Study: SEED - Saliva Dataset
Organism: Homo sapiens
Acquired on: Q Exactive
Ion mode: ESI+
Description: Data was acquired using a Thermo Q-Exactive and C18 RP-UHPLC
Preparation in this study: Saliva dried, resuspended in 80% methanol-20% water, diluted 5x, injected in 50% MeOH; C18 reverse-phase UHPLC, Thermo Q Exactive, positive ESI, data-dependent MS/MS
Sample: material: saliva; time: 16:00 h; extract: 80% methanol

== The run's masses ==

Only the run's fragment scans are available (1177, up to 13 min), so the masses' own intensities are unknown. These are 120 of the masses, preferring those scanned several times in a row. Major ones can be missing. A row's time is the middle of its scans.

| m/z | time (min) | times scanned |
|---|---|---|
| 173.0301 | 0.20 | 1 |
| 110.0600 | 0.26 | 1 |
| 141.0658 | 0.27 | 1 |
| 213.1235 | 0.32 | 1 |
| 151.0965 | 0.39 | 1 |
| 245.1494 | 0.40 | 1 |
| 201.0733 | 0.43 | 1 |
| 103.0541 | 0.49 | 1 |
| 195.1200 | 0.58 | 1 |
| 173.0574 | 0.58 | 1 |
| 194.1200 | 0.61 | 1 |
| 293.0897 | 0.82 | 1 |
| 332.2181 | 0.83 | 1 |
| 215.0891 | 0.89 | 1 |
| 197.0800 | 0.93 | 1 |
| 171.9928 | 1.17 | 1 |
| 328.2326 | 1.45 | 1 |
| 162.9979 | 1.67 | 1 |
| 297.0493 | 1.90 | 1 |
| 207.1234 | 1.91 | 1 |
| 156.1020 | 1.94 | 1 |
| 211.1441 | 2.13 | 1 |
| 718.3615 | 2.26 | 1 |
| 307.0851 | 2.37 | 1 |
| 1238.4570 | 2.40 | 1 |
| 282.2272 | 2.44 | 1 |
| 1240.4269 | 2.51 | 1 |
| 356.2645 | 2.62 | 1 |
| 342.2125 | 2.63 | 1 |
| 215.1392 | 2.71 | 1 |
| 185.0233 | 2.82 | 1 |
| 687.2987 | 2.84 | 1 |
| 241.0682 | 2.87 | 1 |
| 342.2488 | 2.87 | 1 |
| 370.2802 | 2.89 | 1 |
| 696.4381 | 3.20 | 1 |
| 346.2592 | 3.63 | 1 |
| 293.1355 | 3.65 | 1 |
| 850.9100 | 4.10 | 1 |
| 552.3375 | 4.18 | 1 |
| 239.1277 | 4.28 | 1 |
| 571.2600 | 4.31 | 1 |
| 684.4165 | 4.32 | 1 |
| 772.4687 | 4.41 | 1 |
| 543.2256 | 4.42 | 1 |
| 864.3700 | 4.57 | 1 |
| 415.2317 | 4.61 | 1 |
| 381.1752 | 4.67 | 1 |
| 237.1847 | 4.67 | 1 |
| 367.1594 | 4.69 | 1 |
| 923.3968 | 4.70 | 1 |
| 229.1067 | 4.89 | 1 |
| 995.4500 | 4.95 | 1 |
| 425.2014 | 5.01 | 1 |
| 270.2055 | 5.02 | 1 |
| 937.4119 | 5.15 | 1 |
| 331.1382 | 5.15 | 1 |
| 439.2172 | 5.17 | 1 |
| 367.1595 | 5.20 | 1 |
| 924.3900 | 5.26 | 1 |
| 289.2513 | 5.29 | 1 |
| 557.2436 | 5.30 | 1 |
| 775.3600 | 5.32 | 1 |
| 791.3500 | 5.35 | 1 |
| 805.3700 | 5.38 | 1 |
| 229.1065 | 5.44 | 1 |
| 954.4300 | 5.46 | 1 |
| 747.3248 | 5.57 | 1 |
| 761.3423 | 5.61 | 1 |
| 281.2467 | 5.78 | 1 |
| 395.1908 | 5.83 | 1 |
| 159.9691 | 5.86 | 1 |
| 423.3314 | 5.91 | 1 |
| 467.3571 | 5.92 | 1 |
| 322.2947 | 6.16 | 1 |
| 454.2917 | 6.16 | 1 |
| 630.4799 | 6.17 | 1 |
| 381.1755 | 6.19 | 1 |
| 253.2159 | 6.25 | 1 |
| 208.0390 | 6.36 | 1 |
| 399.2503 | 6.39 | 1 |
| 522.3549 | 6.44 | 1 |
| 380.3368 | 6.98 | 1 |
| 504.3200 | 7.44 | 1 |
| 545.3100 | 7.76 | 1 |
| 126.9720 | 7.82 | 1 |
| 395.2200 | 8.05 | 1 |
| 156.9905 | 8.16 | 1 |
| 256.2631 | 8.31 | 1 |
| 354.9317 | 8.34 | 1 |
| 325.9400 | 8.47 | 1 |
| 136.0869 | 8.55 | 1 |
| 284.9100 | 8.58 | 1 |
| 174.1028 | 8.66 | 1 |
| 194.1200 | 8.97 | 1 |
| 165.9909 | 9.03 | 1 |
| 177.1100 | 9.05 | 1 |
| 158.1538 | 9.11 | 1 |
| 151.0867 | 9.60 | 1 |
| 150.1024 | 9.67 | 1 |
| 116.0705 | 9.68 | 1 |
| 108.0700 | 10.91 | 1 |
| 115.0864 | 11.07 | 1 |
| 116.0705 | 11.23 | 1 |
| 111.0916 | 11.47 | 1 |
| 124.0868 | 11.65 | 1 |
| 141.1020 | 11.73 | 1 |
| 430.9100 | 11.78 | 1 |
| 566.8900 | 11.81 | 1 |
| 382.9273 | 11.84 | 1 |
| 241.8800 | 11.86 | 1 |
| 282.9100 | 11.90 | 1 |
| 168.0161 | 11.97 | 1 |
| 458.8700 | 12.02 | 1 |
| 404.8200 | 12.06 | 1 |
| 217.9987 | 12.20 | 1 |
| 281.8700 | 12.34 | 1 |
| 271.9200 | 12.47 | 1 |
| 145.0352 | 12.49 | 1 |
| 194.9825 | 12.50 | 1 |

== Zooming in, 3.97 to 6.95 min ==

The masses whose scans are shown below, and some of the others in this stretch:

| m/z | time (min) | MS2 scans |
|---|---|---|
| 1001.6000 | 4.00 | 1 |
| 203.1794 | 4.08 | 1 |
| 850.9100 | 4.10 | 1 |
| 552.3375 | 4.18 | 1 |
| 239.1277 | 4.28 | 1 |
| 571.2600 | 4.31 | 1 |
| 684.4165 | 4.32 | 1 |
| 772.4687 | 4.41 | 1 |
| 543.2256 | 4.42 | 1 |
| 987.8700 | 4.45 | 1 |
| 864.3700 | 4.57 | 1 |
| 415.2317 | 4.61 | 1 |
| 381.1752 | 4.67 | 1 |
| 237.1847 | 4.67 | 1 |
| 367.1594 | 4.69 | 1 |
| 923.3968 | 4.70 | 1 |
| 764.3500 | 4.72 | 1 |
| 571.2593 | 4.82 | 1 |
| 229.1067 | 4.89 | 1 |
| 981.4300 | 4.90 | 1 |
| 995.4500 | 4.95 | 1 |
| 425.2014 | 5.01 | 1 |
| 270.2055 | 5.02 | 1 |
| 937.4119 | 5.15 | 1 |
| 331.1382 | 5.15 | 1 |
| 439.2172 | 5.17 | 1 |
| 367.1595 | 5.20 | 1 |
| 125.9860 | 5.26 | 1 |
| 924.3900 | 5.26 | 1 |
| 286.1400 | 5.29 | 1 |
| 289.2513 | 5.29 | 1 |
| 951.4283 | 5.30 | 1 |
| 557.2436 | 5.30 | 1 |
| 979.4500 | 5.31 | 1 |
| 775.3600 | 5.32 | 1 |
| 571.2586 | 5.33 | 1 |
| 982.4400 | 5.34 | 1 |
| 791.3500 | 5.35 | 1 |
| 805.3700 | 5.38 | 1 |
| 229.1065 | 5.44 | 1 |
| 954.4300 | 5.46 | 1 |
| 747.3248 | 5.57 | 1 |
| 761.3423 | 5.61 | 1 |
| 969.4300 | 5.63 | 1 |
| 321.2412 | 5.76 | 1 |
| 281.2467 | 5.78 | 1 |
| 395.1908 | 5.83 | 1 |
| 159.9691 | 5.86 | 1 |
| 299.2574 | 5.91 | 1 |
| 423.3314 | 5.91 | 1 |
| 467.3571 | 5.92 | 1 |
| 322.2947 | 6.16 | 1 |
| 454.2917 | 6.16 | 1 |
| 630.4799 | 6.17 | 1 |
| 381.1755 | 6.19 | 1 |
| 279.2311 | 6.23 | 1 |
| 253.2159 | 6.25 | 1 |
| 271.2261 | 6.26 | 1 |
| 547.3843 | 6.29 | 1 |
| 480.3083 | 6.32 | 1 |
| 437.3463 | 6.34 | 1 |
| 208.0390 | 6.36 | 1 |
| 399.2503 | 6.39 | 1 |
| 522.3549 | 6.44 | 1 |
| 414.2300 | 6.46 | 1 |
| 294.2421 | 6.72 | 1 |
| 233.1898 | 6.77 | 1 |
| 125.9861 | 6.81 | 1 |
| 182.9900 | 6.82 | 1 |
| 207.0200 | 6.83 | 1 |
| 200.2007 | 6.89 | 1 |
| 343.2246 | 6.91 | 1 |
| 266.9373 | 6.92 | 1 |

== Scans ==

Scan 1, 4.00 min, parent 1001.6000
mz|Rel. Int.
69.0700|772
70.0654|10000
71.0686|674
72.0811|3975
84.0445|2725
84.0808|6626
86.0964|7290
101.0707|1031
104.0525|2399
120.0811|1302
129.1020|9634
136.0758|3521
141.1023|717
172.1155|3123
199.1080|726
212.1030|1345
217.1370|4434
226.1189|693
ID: Fragments with one fitting formula: 136.0758 C8H10NO+, 86.0964 C5H12N+, 84.0808 C5H10N+, 72.0811 C4H10N+, 70.0654 C4H8N+. No formula scored well. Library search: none.

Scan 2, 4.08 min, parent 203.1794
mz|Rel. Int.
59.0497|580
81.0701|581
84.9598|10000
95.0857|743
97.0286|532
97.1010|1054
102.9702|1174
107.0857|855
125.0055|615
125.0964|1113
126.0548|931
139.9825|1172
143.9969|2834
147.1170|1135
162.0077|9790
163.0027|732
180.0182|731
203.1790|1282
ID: Neutral losses: C4H8 to 147.1170. Composition C15H23+; not identified further. This scan alone may not settle the call. Much of the strong signal is not assigned to this ion.

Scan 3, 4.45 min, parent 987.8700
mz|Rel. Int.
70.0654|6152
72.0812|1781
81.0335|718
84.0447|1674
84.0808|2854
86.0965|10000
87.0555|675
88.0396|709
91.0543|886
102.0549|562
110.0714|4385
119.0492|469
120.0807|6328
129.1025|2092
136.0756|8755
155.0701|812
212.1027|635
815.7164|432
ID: Fragments with one fitting formula: 136.0756 C8H10NO+, 120.0807 C8H10N+, 110.0714 C5H8N3+, 86.0965 C5H12N+, 70.0654 C4H8N+. No formula scored well. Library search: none.

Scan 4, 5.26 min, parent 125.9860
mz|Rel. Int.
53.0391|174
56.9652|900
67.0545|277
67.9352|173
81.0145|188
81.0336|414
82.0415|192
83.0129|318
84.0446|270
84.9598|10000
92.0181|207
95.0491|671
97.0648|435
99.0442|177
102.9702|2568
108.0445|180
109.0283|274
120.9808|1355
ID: Reads as calcium adduct ion (CaC3H4NO2+).

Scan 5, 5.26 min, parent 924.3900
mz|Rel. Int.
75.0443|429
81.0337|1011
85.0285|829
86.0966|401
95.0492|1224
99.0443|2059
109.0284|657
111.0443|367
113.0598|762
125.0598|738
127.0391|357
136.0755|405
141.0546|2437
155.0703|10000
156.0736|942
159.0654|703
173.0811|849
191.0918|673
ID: Fragments with one fitting formula: 155.0703 C8H11O3+, 141.0546 C7H9O3+, 99.0443 C5H7O2+, 95.0492 C6H7O+, 81.0337 C5H5O+. No formula scored well. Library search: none.

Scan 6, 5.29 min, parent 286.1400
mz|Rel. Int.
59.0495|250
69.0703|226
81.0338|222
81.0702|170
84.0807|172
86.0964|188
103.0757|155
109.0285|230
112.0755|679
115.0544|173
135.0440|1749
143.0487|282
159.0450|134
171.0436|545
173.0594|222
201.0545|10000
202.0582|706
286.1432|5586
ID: Fragments with one fitting formula: 112.0755 C6H10NO+. Ranked ion formulas (unconfirmed): C12H20N3O5+ 0.32. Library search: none.

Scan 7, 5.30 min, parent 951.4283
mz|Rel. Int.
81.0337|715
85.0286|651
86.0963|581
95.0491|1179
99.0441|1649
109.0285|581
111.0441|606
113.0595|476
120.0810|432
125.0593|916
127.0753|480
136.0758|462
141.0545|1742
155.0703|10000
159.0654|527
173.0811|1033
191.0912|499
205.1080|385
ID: Fragments with one fitting formula: 155.0703 C8H11O3+, 141.0545 C7H9O3+, 99.0441 C5H7O2+, 95.0491 C6H7O+, 81.0337 C5H5O+. No formula scored well. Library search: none.

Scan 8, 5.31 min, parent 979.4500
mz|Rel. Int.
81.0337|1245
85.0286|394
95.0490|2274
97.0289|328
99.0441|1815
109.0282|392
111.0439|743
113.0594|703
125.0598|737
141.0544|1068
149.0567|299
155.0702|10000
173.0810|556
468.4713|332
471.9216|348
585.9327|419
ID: Fragments with one fitting formula: 155.0702 C8H11O3+, 111.0439 C6H7O2+, 99.0441 C5H7O2+, 95.0490 C6H7O+, 81.0337 C5H5O+. No formula scored well. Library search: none.

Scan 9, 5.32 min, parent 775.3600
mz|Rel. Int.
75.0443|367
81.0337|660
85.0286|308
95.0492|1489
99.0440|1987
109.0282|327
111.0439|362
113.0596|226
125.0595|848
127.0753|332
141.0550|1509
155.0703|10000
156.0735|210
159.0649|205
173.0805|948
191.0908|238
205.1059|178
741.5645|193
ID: Fragments with one fitting formula: 155.0703 C8H11O3+, 141.0550 C7H9O3+, 99.0440 C5H7O2+, 95.0492 C6H7O+, 81.0337 C5H5O+. No formula scored well. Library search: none.

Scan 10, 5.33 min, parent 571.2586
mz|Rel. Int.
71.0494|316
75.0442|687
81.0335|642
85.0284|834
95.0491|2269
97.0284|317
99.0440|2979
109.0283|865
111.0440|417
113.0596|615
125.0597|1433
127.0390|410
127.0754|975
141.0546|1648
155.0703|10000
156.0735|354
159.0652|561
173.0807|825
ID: Ion formula probably C24H43O15+.

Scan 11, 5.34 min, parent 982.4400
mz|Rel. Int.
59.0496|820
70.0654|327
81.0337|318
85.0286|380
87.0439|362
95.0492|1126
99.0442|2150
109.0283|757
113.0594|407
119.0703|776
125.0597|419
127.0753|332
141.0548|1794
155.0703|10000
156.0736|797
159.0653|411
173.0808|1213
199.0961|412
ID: Fragments with one fitting formula: 155.0703 C8H11O3+, 141.0548 C7H9O3+, 99.0442 C5H7O2+, 95.0492 C6H7O+, 59.0496 C3H7O+. No formula scored well. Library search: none.

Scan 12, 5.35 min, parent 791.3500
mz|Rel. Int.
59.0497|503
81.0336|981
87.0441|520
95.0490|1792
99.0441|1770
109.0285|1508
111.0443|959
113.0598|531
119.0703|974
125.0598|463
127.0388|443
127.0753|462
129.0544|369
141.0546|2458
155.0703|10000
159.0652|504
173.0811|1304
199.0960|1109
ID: Fragments with one fitting formula: 155.0703 C8H11O3+, 141.0546 C7H9O3+, 109.0285 C6H5O2+, 99.0441 C5H7O2+, 81.0336 C5H5O+. No formula scored well. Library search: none.

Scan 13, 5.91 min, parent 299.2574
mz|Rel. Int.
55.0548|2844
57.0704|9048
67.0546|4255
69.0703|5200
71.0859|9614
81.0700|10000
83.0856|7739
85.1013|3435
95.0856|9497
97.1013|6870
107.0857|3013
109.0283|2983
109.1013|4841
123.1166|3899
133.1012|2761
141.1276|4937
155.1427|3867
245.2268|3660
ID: Likely formula C18H34O3 ([M+H]+, ion C18H35O3+). Likely class: Fatty Acyls.
Ranked candidates for C18H34O3 [M+H]+: 9-Oxooctadecanoic acid, CCCCCCCCCC(=O)CCCCCCCC(=O)O: 0.46; 10-Oxooctadecanoic acid, CCCCCCCCC(=O)CCCCCCCCC(=O)O: 0.05; FA 18:1+1O, CCCCCCCCC1OC1CCCCCCCC(=O)O: 0.04; not listed: 0.45

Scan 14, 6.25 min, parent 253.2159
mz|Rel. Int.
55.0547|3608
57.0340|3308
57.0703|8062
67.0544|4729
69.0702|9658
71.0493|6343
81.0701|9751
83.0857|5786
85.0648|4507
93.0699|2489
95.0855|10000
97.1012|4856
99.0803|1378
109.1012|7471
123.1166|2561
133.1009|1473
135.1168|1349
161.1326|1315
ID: Composition C16H29O2+; not identified further. Likely class: Fatty Acyls.

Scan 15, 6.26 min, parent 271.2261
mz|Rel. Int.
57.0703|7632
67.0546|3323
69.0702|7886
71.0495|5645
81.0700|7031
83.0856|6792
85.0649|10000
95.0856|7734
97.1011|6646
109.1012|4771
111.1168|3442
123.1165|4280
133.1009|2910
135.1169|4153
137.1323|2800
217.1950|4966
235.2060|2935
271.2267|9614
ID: Composition C16H31O3+; not identified further. Likely class: Fatty Acyls.

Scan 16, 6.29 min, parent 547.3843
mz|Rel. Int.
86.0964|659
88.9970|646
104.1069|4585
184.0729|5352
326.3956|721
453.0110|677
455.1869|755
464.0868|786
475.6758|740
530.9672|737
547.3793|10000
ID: Fragments with one fitting formula: 104.1069 C5H14NO+, 86.0964 C5H12N+. No formula scored well. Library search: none.

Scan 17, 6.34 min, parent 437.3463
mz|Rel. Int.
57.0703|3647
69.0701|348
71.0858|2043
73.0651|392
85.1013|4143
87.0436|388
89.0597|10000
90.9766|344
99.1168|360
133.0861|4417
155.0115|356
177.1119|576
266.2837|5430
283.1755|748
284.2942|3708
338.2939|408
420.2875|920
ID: Likely formula C23H48O7 ([M+H]+, ion C23H49O7+). Likely class: Organooxygen compounds.
Ranked candidates for C23H48O7 [M+H]+: CCCCCCCCCCCOCCOCCOCCOCCOCCOCCO: 0.46; not listed: 0.54

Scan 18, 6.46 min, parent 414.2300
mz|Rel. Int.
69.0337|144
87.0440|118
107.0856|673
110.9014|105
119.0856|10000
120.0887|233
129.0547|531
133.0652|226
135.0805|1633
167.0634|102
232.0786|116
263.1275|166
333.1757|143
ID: Likely formula C24H28O5 ([M+NH4]+, ion C24H32NO5+).

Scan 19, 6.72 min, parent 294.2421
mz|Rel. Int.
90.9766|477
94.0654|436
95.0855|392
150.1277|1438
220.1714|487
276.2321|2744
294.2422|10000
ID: Likely formula C18H31NO2 ([M+H]+, ion C18H32NO2+).
Ranked candidates for C18H31NO2 [M+H]+: CC(=CCC(C)C=C1CN2CCCC2C(C)(O)C1)C(C)O: 0.21; 17-cyanoheptadec-9-enoic acid, N#CCCCCCCCC=CCCCCCCCC(=O)O: 0.03; not listed: 0.76

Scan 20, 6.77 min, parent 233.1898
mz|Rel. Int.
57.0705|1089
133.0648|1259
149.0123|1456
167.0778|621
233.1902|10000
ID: Ion formula probably C16H25O+.

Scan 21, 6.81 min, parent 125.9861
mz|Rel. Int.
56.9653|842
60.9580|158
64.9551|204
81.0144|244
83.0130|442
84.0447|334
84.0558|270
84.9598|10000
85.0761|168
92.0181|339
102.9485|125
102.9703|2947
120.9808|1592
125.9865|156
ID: Reads as calcium adduct ion (CaC3H4NO2+).

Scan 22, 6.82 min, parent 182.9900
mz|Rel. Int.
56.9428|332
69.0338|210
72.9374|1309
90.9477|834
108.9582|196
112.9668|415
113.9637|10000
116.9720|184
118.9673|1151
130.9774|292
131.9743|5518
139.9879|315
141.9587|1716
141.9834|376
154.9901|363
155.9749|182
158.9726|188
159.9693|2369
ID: Reads as inorganic or metal-containing ion.

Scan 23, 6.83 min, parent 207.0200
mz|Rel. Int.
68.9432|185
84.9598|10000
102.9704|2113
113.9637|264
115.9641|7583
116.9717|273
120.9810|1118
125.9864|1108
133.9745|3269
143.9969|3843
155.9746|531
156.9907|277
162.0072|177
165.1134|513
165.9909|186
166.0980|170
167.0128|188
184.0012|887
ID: Reads as inorganic or metal-containing ion.

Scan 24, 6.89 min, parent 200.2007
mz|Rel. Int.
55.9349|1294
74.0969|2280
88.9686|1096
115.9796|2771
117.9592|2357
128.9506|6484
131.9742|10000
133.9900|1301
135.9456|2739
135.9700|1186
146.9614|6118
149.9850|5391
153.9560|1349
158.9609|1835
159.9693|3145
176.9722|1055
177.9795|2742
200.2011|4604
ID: Ion formula probably C12H26NO+. This spectrum alone may not be enough to confirm it. Much of the strong signal is not assigned to this ion.

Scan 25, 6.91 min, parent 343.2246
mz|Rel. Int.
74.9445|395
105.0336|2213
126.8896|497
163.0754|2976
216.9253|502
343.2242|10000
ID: Ion formula probably C20H32NaO3+. This ion alone may not settle the call.

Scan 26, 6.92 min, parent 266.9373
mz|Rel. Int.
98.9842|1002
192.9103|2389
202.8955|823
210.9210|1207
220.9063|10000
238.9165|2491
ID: Reads as inorganic or metal-containing ion.

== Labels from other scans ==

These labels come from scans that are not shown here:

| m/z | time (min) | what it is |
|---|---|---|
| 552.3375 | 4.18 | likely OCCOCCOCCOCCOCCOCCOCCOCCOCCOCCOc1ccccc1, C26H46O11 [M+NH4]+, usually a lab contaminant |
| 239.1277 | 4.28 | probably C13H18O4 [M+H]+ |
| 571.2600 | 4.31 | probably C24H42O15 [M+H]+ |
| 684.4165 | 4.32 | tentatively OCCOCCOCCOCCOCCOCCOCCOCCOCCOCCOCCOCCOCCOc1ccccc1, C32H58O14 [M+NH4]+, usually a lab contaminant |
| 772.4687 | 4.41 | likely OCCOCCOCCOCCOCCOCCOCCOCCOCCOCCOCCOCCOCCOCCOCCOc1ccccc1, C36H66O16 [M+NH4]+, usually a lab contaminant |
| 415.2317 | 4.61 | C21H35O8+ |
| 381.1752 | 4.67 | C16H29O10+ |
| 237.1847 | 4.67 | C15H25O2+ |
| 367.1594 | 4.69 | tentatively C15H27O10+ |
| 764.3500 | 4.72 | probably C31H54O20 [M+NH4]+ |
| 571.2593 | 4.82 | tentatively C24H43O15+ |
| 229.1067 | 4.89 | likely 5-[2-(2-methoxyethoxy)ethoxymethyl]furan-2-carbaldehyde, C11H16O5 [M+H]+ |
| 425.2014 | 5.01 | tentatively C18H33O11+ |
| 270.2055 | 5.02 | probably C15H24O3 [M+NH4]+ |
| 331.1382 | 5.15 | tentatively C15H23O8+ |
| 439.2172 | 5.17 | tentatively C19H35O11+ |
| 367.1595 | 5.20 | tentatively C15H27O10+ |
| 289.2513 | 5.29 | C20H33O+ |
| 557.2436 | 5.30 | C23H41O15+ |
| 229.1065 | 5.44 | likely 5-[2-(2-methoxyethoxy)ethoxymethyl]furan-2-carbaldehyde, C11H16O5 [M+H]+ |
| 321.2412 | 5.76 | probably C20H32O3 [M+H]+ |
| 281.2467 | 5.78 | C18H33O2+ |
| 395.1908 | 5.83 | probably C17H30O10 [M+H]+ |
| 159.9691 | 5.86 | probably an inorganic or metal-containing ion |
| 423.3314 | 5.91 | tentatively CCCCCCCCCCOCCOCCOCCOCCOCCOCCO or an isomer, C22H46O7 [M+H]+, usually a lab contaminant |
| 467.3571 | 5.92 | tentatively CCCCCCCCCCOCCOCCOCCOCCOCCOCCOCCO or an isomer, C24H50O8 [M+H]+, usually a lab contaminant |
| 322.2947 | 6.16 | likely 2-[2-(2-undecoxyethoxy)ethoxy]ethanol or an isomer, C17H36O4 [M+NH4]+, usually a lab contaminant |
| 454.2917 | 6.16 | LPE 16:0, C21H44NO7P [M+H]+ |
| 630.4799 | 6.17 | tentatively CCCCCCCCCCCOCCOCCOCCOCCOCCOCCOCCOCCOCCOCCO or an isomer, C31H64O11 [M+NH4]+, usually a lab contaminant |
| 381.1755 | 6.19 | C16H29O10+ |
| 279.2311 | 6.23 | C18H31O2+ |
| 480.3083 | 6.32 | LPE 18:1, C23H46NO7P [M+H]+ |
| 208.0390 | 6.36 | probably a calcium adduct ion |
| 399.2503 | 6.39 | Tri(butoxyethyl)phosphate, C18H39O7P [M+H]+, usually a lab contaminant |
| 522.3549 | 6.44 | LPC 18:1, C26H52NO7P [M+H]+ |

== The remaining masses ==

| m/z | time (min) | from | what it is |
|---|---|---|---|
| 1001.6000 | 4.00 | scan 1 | unlabelled |
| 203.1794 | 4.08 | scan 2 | probably C15H23+ (the spectrum may be mixed) |
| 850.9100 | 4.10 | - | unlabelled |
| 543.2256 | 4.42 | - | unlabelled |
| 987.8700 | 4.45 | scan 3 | unlabelled |
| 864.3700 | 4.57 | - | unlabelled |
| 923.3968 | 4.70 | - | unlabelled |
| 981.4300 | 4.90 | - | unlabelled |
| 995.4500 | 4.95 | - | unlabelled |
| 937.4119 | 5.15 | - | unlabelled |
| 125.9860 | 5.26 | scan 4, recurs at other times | probably a calcium adduct ion (perhaps background, or a peak's tail) |
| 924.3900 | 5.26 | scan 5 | unlabelled |
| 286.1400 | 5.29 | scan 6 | unlabelled |
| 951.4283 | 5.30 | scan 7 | unlabelled |
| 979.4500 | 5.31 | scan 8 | unlabelled |
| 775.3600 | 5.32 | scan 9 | unlabelled |
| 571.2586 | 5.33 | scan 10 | tentatively C24H43O15+ |
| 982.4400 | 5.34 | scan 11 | unlabelled |
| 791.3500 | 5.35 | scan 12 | unlabelled |
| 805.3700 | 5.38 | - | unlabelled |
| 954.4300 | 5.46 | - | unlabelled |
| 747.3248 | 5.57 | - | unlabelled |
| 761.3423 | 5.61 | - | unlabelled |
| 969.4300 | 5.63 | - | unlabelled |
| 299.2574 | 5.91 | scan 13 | probably C18H34O3 [M+H]+ |
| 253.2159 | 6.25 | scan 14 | C16H29O2+ |
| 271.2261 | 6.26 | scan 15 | C16H31O3+ |
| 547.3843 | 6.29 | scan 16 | unlabelled |
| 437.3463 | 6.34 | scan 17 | probably C23H48O7 [M+H]+ |
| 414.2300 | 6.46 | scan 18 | probably C24H28O5 [M+NH4]+ |
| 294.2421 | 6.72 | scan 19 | probably C18H31NO2 [M+H]+ |
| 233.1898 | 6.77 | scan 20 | tentatively C16H25O+ |
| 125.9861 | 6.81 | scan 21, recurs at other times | probably a calcium adduct ion (perhaps background, or a peak's tail) |
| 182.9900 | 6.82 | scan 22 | probably an inorganic or metal-containing ion |
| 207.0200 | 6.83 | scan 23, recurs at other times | probably an inorganic or metal-containing ion (perhaps background, or a peak's tail) |
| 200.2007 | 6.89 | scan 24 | tentatively C12H26NO+ (the spectrum may be mixed) |
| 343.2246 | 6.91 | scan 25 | tentatively C20H32NaO3+ |
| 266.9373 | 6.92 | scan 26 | probably an inorganic or metal-containing ion |